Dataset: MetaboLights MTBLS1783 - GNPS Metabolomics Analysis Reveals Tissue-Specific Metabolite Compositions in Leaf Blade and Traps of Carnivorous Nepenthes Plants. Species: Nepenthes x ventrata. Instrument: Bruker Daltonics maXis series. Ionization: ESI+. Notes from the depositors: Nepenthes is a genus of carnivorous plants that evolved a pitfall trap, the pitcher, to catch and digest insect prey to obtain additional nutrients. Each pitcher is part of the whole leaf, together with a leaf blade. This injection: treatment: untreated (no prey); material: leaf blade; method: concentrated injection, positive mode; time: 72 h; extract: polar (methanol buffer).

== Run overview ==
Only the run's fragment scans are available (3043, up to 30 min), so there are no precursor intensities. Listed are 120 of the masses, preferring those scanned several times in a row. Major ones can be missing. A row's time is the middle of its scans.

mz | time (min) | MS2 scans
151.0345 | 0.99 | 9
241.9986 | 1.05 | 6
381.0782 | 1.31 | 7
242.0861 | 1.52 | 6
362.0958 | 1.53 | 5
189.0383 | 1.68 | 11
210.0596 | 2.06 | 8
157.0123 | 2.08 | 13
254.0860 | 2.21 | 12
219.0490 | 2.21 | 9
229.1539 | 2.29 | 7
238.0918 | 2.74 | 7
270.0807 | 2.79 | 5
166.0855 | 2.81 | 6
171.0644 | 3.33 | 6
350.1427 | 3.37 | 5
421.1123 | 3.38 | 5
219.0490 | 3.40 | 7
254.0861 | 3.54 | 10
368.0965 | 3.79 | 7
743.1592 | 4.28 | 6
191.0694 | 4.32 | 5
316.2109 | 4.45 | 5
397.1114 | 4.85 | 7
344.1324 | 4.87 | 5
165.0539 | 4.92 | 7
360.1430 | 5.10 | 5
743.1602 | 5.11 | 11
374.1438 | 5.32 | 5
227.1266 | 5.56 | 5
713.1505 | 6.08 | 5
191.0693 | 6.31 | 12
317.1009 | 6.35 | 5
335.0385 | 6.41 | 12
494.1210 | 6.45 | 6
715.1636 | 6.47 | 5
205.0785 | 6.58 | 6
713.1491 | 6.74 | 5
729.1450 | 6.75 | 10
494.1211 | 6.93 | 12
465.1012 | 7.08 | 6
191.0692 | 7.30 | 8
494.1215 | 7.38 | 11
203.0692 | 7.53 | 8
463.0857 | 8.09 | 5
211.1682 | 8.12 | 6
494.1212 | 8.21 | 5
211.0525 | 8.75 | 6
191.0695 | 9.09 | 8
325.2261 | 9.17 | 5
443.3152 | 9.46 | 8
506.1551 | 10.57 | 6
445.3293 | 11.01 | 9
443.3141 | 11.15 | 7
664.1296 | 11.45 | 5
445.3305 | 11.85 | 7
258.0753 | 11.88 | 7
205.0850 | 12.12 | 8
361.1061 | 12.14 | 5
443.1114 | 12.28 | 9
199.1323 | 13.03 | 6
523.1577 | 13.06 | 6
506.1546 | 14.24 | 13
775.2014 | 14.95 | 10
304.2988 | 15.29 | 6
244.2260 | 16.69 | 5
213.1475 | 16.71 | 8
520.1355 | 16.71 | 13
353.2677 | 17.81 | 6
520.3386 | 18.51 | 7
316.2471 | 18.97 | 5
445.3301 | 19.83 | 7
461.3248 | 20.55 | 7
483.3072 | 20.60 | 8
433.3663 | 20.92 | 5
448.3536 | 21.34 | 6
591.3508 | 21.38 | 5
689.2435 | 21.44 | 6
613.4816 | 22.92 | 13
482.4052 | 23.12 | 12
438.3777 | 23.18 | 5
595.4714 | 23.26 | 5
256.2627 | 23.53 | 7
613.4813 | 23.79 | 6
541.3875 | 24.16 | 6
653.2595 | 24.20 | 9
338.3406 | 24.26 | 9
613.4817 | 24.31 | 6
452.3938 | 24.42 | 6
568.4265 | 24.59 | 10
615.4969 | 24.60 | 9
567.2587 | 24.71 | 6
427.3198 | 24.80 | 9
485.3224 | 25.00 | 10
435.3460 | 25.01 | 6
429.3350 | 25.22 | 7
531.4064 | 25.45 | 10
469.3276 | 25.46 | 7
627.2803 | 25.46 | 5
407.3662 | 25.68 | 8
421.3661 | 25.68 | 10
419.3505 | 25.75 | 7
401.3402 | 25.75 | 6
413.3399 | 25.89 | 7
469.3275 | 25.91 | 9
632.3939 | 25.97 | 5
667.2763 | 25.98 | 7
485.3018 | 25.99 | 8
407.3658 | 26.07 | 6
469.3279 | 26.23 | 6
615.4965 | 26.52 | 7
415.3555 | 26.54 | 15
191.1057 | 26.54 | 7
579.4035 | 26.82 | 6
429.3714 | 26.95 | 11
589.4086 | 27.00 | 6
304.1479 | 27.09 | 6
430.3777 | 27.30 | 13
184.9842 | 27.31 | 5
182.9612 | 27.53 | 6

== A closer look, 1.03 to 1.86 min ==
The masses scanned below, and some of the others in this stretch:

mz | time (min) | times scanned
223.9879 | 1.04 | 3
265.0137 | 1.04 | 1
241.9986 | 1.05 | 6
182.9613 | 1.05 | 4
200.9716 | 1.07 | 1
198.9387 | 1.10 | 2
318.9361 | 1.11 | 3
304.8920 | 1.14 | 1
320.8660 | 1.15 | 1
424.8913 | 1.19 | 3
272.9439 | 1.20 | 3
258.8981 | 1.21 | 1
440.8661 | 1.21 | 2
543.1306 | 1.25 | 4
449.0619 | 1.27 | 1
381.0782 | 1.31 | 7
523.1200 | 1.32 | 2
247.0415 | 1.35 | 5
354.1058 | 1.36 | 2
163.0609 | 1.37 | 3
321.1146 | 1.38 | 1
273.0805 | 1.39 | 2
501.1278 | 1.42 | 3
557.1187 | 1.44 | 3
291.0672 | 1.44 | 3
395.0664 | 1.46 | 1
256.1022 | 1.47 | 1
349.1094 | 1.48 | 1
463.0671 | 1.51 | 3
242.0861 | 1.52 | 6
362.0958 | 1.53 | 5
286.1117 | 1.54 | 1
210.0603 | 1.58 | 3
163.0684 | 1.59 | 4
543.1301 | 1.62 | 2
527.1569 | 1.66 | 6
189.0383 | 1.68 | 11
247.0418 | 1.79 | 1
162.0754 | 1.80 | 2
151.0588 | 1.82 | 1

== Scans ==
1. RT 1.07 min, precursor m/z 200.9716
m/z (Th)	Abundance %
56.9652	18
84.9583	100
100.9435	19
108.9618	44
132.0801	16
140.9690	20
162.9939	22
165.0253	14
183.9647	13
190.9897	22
Likely inorganic or metal-containing ion. (p = 0.65)

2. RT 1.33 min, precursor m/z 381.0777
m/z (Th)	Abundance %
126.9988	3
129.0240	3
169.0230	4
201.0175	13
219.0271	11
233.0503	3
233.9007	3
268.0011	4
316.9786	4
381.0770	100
Ion formula probably C15H18NaO10+. This scan alone may not settle the call.

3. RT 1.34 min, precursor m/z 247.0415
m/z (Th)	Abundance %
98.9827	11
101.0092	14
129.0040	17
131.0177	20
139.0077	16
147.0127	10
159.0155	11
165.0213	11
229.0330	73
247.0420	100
Ion formula probably C7H12NaO8+. This scan alone may not settle the call.

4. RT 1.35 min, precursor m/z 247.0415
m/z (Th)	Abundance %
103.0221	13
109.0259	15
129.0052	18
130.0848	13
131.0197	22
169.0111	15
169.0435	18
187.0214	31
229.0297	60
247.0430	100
Precursor loses C2H4O2 to 187.0214.

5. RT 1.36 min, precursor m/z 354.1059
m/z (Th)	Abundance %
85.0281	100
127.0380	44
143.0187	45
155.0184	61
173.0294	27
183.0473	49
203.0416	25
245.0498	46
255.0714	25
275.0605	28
Small ions: 85.0281 C4H5O2+.

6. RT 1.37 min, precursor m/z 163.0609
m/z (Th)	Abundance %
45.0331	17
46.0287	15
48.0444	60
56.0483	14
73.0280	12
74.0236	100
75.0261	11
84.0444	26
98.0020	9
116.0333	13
Small ions: 84.0444 C4H6NO+, 73.0280 C3H5O2+, 45.0331 C2H5O+. Often a marker: 84.0444 (glutamate or glutamine fragment); isomers are possible.

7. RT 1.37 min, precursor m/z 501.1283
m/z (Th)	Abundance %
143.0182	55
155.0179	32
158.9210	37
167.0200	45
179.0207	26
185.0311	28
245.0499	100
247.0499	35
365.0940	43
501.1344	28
Formula candidates: C15H25N4O15+, score 0.17.

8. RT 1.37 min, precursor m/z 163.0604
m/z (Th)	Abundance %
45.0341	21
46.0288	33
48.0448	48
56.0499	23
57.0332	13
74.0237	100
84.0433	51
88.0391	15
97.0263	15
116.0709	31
Small ions: 88.0391 C3H6NO2+, 84.0433 C4H6NO+, 57.0332 C3H5O+, 56.0499 C3H6N+. Often a marker: 84.0433 (glutamate or glutamine fragment); isomers are possible.

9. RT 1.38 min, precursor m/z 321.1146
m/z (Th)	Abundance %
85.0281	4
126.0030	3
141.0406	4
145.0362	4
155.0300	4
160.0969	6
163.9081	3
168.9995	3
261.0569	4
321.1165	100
Small ions: 85.0281 C4H5O2+.

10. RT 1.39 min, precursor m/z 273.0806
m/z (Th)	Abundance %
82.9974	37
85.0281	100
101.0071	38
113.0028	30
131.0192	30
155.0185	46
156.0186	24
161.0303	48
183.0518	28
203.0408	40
Small ions: 85.0281 C4H5O2+.

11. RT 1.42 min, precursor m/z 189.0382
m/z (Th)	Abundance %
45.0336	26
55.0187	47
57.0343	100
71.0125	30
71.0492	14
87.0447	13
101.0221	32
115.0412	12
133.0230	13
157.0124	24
Ion formula C7H9O6+; adduct and structure open. This scan alone may not settle the call.

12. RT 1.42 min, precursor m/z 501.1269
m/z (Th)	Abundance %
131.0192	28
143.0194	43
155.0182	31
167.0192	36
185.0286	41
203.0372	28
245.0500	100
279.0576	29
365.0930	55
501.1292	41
Formula candidates: C19H25N4O10S+, score 0.20.

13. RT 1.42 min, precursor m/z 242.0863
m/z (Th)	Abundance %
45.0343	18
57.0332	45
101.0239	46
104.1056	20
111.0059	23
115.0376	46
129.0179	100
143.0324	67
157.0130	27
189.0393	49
Ion formula C7H16NO8+; adduct and structure open. This scan alone may not settle the call. (p = 0.96).
Annotated peaks:
  57.0332 C3H5O+
  115.0376 C5H7O3+
  129.0179 C5H5O4+
  143.0324 C6H7O4+
  157.0130 C6H5O5+
  189.0393 C7H9O6+ (loss of 2 H2O + NH3)

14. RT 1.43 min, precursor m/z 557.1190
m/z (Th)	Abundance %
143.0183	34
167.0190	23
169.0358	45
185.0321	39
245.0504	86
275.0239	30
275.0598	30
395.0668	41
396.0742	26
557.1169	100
Precursor loses C6H10O5 to 395.0668. Formula candidates: C18H29N4O12S2+, score 0.16.

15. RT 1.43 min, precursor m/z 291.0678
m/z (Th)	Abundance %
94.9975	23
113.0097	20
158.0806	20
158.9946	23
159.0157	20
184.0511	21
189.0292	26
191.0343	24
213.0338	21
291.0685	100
Ion formula probably C9H16NaO9+. This scan alone may not settle the call.

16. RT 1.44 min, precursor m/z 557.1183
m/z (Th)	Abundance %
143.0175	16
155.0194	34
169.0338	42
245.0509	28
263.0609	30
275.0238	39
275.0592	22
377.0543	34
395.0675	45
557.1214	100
Precursor loses C6H10O5 to 395.0675, C6H12O6 to 377.0543.

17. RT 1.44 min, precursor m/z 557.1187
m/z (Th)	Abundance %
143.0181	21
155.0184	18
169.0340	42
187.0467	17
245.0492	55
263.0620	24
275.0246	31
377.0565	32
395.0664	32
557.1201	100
Precursor loses C6H10O5 to 395.0664, C6H12O6 to 377.0565.

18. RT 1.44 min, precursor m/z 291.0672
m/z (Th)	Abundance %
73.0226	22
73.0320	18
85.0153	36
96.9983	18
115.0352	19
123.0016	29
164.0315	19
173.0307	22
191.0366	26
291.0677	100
Ion formula probably C9H16NaO9+. This scan alone may not settle the call.

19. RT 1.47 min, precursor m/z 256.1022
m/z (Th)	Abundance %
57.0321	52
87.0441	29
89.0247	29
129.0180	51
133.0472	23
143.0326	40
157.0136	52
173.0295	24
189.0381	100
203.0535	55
Ion formula probably C8H18NO8+. This scan alone may not settle the call.

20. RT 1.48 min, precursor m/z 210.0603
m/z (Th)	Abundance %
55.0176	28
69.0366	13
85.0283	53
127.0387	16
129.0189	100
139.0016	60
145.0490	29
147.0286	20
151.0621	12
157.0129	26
Ion formula C6H12NO7+; adduct and structure open. (p = 1.00).
Annotated peaks:
  55.0176 C3H3O+
  85.0283 C4H5O2+
  147.0286 C5H7O5+ (loss of CH5NO2)
  157.0129 C6H5O5+ (loss of 2 H2O + NH3)

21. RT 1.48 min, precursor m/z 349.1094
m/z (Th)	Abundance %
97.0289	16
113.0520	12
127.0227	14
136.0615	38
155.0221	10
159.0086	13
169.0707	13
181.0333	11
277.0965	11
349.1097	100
No annotation.

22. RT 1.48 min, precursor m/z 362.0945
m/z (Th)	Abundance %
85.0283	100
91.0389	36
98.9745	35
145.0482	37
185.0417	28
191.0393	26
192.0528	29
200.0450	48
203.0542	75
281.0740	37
Small ions: 91.0389 C3H7O3+, 85.0283 C4H5O2+.

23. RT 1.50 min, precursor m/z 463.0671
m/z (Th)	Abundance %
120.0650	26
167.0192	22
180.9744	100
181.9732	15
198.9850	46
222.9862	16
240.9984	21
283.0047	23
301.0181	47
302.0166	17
Precursor loses C6H12O6 to 283.0047. Small ions: 120.0650 C4H10NO3+.

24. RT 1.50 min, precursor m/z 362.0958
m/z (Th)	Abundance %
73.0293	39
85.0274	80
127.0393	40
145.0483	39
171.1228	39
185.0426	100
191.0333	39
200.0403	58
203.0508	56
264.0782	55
Small ions: 171.1228 C7H15N4O+, 85.0274 C4H5O2+.

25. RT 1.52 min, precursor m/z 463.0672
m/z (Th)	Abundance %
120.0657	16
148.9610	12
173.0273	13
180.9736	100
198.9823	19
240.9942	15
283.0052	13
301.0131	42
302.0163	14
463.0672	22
Precursor loses C6H12O6 to 283.0052. Small ions: 120.0657 C4H10NO3+.

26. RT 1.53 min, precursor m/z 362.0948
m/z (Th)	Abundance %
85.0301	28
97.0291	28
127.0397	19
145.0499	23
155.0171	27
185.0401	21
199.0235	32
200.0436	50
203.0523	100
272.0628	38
Precursor loses C6H10O5 to 200.0436.

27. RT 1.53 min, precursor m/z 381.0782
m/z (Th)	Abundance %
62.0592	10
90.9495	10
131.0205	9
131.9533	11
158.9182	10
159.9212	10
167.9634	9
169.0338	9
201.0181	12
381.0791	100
Ion formula probably C15H18NaO10+. This scan alone may not settle the call.

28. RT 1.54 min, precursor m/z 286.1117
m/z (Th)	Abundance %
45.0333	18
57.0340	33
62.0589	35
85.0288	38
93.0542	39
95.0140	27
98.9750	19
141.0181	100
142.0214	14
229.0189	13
Ion formula probably C9H20NO9+. This scan alone may not settle the call. (p = 0.78).
Annotated peaks:
  45.0333 C2H5O+
  57.0340 C3H5O+
  62.0589 C2H8NO+
  85.0288 C4H5O2+
  93.0542 C3H9O3+
  141.0181 C6H5O4+

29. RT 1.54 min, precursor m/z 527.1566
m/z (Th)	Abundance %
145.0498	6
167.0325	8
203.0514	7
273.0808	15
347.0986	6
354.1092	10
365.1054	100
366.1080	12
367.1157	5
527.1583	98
C18H32NaO16+; most likely C18H32O16 as [M+Na]+. No structure assigned. (p = 0.86). Likely class: Organooxygen compounds.
Annotated peaks:
  145.0498 C6H9O4+
  167.0325 C8H7O4+
  203.0514 C6H12NaO6+
  273.0808 C8H17O10+
  527.1583 C18H32NaO16+ (precursor)
Structure candidates for C18H32O16 [M+Na]+, most likely first:
  Melezitose, OCC1OC(OC2C(O)C(CO)OC2(CO)OC2OC(CO)C(O)C(O)C2O)C(O)C(O)C1O: 0.10
  something else: 0.90

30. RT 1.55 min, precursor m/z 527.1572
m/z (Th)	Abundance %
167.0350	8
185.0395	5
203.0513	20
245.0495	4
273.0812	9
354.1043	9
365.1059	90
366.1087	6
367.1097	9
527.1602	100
Precursor loses C6H10O5 to 365.1059, C12H20O10 to 203.0513. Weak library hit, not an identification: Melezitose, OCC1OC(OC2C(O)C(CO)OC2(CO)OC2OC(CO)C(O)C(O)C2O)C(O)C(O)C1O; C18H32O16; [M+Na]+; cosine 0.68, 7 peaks.

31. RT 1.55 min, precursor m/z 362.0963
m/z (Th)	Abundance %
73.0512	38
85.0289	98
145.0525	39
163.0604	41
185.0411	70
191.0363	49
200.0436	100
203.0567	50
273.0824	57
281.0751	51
Precursor loses C6H10O5 to 200.0436.

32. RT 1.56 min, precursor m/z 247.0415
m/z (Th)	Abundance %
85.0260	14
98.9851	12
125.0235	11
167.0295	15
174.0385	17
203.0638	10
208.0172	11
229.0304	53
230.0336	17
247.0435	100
Precursor loses H2O to 229.0304.

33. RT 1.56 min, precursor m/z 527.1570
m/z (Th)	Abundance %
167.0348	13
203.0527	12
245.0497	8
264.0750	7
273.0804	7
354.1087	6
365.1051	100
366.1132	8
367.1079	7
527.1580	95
C18H32NaO16+; most likely C18H32O16 as [M+Na]+. No structure assigned. (p = 0.90). Likely class: Organooxygen compounds.
Annotated peaks:
  203.0527 C6H12NaO6+
  245.0497 C6H13O10+
  273.0804 C8H17O10+
  365.1051 C12H22NaO11+
  367.1079 C10H23O14+
  527.1580 C18H32NaO16+ (precursor)

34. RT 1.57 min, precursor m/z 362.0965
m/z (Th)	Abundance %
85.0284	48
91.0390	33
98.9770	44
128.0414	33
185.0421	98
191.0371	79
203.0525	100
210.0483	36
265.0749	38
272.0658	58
Small ions: 91.0390 C3H7O3+, 85.0284 C4H5O2+.

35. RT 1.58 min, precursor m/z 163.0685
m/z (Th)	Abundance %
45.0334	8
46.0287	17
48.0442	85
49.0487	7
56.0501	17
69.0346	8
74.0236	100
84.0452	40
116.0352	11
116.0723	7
Not annotated.

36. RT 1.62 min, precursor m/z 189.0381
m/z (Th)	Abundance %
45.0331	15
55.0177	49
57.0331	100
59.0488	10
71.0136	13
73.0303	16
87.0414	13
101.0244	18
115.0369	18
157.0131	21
Ion formula C7H9O6+; adduct and structure open. This scan alone may not settle the call. (p = 0.98).
Annotated peaks:
  45.0331 C2H5O+
  55.0177 C3H3O+
  57.0331 C3H5O+
  59.0488 C3H7O+
  157.0131 C6H5O5+ (loss of CH4O)

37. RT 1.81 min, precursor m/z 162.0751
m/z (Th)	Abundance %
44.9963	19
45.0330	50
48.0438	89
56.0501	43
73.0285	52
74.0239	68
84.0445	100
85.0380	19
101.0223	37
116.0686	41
Ion formula C6H12NO4+; adduct and structure open. (p = 1.00).
Annotated peaks:
  44.9963 CHO2+
  45.0330 C2H5O+
  48.0438 CH6NO+
  56.0501 C3H6N+
  73.0285 C3H5O2+ (loss of C3H7NO2)
  74.0239 C2H4NO2+ (loss of C4H8O2)
  84.0445 C4H6NO+ (loss of C2H6O3)
  101.0223 C4H5O3+ (loss of C2H7NO)

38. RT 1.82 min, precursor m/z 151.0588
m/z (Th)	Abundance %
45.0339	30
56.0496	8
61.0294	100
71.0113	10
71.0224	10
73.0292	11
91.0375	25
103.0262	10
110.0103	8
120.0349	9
Precursor loses C2H4O2 to 91.0375. Small ions: 56.0496 C3H6N+, 45.0339 C2H5O+.

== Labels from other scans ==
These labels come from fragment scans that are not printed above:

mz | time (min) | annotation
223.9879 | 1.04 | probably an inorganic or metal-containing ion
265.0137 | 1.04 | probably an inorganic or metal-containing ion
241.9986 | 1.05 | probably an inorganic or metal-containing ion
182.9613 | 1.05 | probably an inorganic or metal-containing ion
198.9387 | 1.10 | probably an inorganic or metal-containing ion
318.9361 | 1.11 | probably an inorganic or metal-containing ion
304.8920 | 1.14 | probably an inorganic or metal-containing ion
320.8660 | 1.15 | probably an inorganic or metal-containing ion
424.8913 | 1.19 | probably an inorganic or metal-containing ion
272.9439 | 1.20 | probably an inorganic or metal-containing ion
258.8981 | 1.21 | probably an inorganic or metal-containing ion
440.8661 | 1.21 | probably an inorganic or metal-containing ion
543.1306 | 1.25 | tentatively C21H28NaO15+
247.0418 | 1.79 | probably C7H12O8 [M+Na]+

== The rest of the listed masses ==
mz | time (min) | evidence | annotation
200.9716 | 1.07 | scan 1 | probably an inorganic or metal-containing ion
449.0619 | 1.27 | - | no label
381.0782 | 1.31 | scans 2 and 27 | tentatively C15H18NaO10+
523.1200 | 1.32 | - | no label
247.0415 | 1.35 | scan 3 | tentatively C7H12NaO8+
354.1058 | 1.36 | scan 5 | no label
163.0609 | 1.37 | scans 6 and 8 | no label
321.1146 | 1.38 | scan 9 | no label
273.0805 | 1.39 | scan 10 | no label
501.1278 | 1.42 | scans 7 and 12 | no label
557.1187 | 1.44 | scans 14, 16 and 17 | no label
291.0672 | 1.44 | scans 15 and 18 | tentatively C9H16NaO9+
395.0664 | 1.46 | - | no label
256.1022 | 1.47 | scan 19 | tentatively C8H18NO8+
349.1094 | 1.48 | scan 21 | no label
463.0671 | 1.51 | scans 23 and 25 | no label
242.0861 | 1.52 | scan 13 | probably C7H16NO8+
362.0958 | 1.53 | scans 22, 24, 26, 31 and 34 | no label
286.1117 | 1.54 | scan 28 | tentatively C9H20NO9+
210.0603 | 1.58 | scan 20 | C6H12NO7+
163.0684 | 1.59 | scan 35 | no label
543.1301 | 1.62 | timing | probably [M+K]+ of the molecule that gives 527.1569 (C18H32O16)
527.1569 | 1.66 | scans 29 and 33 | probably C18H32O16 [M+Na]+
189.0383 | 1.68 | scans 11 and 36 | probably C7H9O6+
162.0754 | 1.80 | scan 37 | C6H12NO4+
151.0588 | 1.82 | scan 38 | no label

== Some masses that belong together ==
- At 1.66 min, 2 masses probably come from one molecule, C18H32O16: 527.1569 [M+Na]+ and 543.1301 [M+K]+.